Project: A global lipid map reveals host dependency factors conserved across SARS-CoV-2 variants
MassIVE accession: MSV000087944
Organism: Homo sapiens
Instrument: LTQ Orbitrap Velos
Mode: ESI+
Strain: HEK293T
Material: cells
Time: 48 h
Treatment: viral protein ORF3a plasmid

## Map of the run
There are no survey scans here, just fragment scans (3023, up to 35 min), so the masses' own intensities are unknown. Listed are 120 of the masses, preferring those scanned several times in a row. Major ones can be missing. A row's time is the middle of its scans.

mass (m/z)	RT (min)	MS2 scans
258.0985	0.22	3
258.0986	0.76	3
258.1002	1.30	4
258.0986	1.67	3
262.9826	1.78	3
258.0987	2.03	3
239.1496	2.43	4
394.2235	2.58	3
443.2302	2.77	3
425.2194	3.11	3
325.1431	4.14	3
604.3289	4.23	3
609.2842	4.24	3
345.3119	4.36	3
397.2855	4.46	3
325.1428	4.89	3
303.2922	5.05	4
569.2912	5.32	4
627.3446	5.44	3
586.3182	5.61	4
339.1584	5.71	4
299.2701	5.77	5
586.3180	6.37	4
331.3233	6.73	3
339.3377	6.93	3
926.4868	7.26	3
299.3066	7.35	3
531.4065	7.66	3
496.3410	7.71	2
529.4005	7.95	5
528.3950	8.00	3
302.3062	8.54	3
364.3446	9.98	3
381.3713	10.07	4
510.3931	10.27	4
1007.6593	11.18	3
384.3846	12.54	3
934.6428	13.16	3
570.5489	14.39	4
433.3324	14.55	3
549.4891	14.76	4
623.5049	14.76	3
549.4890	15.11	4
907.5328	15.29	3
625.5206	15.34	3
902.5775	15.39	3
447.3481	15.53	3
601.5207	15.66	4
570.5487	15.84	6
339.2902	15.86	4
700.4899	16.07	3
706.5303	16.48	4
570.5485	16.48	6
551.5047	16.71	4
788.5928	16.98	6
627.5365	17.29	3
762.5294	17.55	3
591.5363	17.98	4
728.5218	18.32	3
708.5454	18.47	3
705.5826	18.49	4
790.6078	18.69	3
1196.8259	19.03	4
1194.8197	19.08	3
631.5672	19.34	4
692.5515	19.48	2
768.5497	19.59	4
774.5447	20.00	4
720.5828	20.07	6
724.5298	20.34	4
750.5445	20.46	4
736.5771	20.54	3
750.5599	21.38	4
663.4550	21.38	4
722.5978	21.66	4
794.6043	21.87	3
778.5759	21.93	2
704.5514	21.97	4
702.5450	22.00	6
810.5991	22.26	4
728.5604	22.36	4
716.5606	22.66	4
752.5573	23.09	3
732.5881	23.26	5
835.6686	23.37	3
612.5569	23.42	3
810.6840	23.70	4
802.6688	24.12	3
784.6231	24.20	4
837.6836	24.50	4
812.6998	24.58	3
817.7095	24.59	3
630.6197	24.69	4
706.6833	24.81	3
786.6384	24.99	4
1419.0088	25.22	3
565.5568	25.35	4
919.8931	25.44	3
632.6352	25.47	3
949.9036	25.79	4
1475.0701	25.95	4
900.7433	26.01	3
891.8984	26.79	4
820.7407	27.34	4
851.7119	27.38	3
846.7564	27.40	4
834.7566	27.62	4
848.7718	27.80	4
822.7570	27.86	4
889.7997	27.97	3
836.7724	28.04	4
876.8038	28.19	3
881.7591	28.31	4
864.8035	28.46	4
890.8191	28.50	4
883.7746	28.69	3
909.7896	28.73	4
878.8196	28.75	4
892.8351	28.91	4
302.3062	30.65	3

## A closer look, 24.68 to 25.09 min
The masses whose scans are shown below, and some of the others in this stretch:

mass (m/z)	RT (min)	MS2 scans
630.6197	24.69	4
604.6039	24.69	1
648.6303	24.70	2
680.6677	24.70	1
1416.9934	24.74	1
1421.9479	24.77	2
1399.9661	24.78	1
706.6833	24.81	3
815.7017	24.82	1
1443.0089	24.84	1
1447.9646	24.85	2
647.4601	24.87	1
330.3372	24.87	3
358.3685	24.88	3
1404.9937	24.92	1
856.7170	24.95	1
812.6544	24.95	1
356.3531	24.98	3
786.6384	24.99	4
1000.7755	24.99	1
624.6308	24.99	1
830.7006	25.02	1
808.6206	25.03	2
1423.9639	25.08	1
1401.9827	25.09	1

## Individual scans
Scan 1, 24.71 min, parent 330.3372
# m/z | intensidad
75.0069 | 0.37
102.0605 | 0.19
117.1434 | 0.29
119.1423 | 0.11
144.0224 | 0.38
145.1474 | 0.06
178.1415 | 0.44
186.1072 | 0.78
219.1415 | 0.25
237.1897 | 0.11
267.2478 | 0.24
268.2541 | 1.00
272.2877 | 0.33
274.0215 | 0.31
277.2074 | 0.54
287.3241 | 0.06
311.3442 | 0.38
Best ion formula, uncertain: C20H44NO2+. Some main peaks are unassigned, so the spectrum may be mixed.

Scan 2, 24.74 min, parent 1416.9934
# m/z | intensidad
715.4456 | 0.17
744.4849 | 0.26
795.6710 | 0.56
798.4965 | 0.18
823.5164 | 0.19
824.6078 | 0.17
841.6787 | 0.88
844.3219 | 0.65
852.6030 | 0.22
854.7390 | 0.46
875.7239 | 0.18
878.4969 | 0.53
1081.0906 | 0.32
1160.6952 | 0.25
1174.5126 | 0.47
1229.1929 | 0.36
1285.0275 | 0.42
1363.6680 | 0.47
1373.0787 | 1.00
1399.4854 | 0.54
Best ion formula, uncertain: C77H144NO17P2+. This scan alone may not settle the call.

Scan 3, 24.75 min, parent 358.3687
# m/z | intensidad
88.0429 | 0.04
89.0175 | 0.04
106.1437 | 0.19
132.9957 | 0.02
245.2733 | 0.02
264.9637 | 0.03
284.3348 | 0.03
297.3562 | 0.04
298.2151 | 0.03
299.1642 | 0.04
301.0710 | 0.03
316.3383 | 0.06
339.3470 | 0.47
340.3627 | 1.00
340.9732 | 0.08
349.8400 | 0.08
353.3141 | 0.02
Best ion formula, uncertain: C22H48NO2+.

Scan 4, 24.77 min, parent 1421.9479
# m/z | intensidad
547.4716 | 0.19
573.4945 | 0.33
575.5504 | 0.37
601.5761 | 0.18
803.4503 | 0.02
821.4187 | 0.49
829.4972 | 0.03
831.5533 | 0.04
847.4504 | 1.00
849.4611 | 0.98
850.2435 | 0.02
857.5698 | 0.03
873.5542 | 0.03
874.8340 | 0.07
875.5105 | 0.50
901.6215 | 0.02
Best ion formula, uncertain: C77H140NaO17P2+. This ion alone may not settle the call. Some main peaks are unassigned, so the spectrum may be mixed.

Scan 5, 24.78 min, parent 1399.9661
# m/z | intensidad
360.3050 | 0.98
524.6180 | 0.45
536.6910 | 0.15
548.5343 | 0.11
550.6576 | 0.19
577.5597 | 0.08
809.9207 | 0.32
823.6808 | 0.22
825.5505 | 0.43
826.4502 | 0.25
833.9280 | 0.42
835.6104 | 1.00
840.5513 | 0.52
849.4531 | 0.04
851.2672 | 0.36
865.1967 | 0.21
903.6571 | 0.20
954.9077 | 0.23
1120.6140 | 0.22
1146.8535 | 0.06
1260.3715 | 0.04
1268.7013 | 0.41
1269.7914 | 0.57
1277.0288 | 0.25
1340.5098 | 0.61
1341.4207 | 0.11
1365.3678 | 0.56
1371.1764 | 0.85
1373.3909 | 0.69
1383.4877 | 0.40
Best ion formula, uncertain: C77H141O17P2+. This ion alone may not settle the call. Some main peaks are unassigned, so the spectrum may be mixed.

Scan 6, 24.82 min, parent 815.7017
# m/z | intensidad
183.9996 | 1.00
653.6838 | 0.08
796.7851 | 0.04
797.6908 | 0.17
Neutral losses: H2O to 797.6908. Best ion formula, uncertain: C47H96N2O6P+.

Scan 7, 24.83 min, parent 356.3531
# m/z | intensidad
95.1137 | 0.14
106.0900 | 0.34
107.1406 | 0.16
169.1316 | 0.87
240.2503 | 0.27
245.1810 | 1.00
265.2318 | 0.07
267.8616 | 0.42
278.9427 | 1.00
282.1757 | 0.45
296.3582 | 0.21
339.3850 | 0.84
Ion formula C22H46NO2+; adduct and structure open. Some main peaks are unassigned, so the spectrum may be mixed.

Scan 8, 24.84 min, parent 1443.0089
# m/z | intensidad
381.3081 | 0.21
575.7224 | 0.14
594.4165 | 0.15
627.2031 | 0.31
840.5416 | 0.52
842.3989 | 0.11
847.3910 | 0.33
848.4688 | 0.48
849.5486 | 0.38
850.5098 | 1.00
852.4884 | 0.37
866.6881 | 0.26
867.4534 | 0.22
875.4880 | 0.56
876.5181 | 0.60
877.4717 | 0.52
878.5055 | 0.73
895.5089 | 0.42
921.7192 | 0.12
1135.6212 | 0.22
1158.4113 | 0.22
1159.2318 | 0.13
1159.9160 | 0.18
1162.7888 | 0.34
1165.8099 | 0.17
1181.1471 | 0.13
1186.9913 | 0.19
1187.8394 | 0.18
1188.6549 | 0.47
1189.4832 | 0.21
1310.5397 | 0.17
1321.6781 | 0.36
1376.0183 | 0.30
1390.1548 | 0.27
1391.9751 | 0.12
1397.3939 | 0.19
Best ion formula, uncertain: C79H146NO17P2+. Some main peaks are unassigned, so the spectrum may be mixed.

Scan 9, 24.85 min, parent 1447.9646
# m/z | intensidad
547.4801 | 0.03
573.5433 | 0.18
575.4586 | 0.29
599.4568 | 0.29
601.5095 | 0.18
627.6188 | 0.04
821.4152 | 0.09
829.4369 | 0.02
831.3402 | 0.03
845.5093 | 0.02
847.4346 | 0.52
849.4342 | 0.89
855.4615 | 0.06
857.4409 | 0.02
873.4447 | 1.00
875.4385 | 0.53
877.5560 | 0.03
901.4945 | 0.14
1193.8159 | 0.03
Best ion formula, uncertain: C79H142NaO17P2+. This ion alone may not settle the call. Some main peaks are unassigned, so the spectrum may be mixed.

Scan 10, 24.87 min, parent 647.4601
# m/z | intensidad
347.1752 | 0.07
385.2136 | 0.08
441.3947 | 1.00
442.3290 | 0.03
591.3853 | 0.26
Ion formula C42H64O3P+; adduct and structure open. This scan alone may not settle the call. Some main peaks are unassigned, so the spectrum may be mixed.

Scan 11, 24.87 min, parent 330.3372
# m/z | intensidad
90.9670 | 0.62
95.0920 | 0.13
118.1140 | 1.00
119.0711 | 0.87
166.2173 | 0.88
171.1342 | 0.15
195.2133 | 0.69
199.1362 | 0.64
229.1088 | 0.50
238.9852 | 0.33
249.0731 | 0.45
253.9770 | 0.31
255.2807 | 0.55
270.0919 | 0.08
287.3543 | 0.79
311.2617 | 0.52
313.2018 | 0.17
Best ion formula, uncertain: C20H44NO2+. Some main peaks are unassigned, so the spectrum may be mixed.

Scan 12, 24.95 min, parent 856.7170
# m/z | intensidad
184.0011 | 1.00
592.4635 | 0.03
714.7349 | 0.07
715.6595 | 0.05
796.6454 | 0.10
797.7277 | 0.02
Best ion formula, uncertain: C50H99NO7P+. This scan alone may not settle the call.

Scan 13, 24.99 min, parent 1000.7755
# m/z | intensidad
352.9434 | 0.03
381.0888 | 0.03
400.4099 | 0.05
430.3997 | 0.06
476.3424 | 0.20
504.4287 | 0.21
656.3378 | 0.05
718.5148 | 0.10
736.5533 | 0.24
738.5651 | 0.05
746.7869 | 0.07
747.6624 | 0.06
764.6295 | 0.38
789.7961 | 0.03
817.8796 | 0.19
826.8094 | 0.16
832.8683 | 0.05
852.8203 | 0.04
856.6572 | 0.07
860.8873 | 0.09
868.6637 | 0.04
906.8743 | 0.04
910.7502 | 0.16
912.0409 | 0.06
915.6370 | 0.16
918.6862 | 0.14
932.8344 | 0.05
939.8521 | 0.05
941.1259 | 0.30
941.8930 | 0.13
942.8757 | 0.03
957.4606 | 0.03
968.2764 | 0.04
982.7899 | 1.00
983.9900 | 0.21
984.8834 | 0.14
Best ion formula, uncertain: C60H107NO8P+. This scan alone may not settle the call.

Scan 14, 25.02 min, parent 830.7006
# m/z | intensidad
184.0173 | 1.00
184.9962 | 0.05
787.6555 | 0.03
Best ion formula, uncertain: C48H97NO7P+. This scan alone may not settle the call.

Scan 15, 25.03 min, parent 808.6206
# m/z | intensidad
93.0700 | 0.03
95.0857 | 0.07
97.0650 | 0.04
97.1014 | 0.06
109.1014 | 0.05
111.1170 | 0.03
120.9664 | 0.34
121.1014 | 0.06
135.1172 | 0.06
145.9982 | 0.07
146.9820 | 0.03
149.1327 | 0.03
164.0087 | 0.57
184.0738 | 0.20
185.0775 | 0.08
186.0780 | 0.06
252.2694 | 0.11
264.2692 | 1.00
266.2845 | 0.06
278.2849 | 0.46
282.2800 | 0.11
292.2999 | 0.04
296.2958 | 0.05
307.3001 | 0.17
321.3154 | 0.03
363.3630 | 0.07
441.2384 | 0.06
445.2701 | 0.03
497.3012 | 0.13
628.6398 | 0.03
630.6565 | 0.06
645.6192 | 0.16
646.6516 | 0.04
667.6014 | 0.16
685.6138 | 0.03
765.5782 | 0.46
Neutral losses: C2H8NO4P to 667.6014. Best ion formula, uncertain: C47H87NO7P+. This scan alone may not settle the call.

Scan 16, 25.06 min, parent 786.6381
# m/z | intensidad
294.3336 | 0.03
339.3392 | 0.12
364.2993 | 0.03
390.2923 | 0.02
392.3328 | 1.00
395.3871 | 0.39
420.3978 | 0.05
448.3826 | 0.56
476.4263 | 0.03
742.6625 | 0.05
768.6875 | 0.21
A weak lead: PE 40:0, C45H90NO8P, [M+H-H2O]+.

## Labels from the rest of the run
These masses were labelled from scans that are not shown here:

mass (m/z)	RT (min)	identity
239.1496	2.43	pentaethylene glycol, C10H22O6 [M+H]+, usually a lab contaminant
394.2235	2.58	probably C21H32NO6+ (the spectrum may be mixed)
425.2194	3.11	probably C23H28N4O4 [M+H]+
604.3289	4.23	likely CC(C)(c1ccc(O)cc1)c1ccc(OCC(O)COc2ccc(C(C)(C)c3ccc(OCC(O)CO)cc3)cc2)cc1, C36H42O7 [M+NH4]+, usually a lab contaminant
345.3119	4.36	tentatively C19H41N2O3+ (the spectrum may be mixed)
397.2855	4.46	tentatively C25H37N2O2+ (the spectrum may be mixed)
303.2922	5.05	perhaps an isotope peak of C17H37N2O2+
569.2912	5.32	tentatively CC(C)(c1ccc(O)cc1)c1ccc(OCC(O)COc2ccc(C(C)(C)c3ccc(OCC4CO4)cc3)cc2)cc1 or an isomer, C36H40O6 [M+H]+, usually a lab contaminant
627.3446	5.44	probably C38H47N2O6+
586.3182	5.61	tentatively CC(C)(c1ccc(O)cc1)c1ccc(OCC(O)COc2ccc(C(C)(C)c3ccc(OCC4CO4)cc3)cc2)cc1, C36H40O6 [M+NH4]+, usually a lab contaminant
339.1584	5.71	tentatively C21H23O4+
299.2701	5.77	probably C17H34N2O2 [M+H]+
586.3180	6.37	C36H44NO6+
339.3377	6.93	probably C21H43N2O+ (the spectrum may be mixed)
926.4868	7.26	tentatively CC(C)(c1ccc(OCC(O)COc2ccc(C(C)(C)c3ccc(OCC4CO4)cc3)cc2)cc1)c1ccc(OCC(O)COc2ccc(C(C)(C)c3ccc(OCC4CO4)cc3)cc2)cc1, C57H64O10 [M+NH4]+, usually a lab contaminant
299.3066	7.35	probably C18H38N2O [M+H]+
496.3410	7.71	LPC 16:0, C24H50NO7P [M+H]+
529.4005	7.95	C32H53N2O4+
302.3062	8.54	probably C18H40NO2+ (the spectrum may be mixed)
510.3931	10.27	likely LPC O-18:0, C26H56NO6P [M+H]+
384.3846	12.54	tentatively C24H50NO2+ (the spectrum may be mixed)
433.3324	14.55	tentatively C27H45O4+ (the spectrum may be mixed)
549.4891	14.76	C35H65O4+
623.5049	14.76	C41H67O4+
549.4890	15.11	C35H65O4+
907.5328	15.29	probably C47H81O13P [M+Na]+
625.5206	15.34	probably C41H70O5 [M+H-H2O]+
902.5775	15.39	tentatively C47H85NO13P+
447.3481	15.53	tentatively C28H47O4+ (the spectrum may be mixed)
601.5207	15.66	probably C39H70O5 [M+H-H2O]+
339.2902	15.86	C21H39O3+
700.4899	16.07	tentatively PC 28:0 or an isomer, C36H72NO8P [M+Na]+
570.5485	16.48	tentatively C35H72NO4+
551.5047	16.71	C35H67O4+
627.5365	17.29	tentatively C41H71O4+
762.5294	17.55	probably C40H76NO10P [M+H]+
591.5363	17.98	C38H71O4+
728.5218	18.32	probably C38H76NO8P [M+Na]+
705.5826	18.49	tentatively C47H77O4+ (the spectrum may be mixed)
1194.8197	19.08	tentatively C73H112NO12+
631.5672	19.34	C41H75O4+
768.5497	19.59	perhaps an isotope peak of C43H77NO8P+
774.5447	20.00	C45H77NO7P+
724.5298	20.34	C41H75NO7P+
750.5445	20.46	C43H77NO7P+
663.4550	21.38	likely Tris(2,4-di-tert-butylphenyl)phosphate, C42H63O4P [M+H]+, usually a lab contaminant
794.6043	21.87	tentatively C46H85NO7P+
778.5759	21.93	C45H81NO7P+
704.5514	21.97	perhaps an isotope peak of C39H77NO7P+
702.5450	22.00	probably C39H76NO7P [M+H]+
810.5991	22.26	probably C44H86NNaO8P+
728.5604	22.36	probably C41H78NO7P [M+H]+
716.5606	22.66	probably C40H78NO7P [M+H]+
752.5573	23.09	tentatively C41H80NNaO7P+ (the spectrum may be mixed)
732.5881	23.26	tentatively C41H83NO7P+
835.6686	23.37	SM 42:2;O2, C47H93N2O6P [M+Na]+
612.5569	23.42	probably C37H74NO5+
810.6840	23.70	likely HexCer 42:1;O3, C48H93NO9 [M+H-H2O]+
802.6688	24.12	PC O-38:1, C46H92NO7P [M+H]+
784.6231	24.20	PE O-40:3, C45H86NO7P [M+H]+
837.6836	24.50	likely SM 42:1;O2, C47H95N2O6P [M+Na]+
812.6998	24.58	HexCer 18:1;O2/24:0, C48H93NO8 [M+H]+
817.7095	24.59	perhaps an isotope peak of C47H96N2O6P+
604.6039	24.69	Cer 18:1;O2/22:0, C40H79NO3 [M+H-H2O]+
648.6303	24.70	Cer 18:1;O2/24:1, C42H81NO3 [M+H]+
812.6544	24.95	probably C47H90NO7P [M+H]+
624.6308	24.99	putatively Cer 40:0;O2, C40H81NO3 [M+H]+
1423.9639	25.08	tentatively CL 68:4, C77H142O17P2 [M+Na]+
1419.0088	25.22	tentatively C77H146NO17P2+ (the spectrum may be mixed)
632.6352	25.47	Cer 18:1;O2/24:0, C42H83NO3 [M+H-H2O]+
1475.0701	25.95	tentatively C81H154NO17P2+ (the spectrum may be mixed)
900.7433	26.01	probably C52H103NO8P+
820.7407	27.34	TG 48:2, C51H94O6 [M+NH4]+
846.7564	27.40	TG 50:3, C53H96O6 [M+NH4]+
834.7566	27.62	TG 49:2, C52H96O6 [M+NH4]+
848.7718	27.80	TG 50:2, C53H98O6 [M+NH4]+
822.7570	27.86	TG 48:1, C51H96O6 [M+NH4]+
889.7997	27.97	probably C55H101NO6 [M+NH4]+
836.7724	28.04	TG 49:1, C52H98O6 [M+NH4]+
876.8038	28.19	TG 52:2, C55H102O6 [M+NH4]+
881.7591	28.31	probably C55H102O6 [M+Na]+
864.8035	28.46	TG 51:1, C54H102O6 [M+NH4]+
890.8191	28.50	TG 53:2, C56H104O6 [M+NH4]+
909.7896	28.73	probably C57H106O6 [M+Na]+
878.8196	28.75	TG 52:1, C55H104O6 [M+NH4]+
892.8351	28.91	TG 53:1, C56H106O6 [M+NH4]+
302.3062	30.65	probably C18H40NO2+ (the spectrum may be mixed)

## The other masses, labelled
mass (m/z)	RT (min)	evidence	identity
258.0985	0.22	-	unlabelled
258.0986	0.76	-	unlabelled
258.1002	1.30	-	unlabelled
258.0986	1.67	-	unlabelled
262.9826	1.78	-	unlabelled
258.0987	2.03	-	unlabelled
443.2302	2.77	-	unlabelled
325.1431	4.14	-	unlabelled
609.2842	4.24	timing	probably [M+Na]+ of the molecule that gives 604.3289 (C36H42O7), usually a lab contaminant
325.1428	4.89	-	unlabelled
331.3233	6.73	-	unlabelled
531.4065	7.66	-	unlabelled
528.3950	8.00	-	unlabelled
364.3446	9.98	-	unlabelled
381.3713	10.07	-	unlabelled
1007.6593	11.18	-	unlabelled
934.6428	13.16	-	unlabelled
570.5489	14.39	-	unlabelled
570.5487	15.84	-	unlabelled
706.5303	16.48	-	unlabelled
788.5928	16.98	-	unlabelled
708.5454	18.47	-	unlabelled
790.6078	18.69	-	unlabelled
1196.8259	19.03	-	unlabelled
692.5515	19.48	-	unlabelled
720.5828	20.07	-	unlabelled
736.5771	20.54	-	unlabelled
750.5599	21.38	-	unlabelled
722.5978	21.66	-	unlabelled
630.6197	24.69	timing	probably [M+H-H2O]+ of the molecule that gives 648.6303 (Cer 18:1;O2/24:1)
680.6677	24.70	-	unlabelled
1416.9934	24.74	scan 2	tentatively C77H144NO17P2+
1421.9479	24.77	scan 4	tentatively C77H140NaO17P2+ (the spectrum may be mixed)
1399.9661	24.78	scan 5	tentatively C77H141O17P2+ (the spectrum may be mixed)
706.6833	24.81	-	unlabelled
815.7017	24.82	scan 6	tentatively C47H96N2O6P+
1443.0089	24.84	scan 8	tentatively C79H146NO17P2+ (the spectrum may be mixed)
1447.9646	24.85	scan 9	tentatively C79H142NaO17P2+ (the spectrum may be mixed)
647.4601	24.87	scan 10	probably C42H64O3P+ (the spectrum may be mixed)
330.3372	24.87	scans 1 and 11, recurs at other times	tentatively C20H44NO2+ (the spectrum may be mixed) (perhaps background, or a peak's tail)
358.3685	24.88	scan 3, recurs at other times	tentatively C22H48NO2+ (perhaps background, or a peak's tail)
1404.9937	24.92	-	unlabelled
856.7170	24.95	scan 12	tentatively C50H99NO7P+
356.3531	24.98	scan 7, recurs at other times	probably C22H46NO2+ (the spectrum may be mixed) (perhaps background, or a peak's tail)
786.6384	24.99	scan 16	tentatively PE 40:0, C45H90NO8P [M+H-H2O]+
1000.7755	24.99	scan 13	tentatively C60H107NO8P+
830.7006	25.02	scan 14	tentatively C48H97NO7P+
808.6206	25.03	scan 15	tentatively C47H87NO7P+
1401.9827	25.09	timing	probably [M+H]+ of the molecule that gives 1423.9639 (tentatively CL 68:4)
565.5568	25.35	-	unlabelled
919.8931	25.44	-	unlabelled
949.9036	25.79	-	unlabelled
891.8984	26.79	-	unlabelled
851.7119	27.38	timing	probably [M+Na]+ of the molecule that gives 846.7564 (TG 50:3)
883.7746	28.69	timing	probably [M+Na]+ of the molecule that gives 878.8196 (TG 52:1)

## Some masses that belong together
- At 4.23 min, 2 masses probably come from one molecule, likely CC(C)(c1ccc(O)cc1)c1ccc(OCC(O)COc2ccc(C(C)(C)c3ccc(OCC(O)CO)cc3)cc2)cc1 (C36H42O7), usually a lab contaminant: 604.3289 [M+NH4]+ and 609.2842 [M+Na]+.
- At 24.70 min, 2 masses probably come from one molecule, Cer 18:1;O2/24:1 (C42H81NO3): 648.6303 [M+H]+ and 630.6197 [M+H-H2O]+.
- At 25.08 min, 2 masses probably come from one molecule, tentatively CL 68:4 (C77H142O17P2): 1423.9639 [M+Na]+ and 1401.9827 [M+H]+.
- At 27.40 min, 2 masses probably come from one molecule, TG 50:3 (C53H96O6): 846.7564 [M+NH4]+ and 851.7119 [M+Na]+.
- At 28.75 min, 2 masses probably come from one molecule, TG 52:1 (C55H104O6): 878.8196 [M+NH4]+ and 883.7746 [M+Na]+.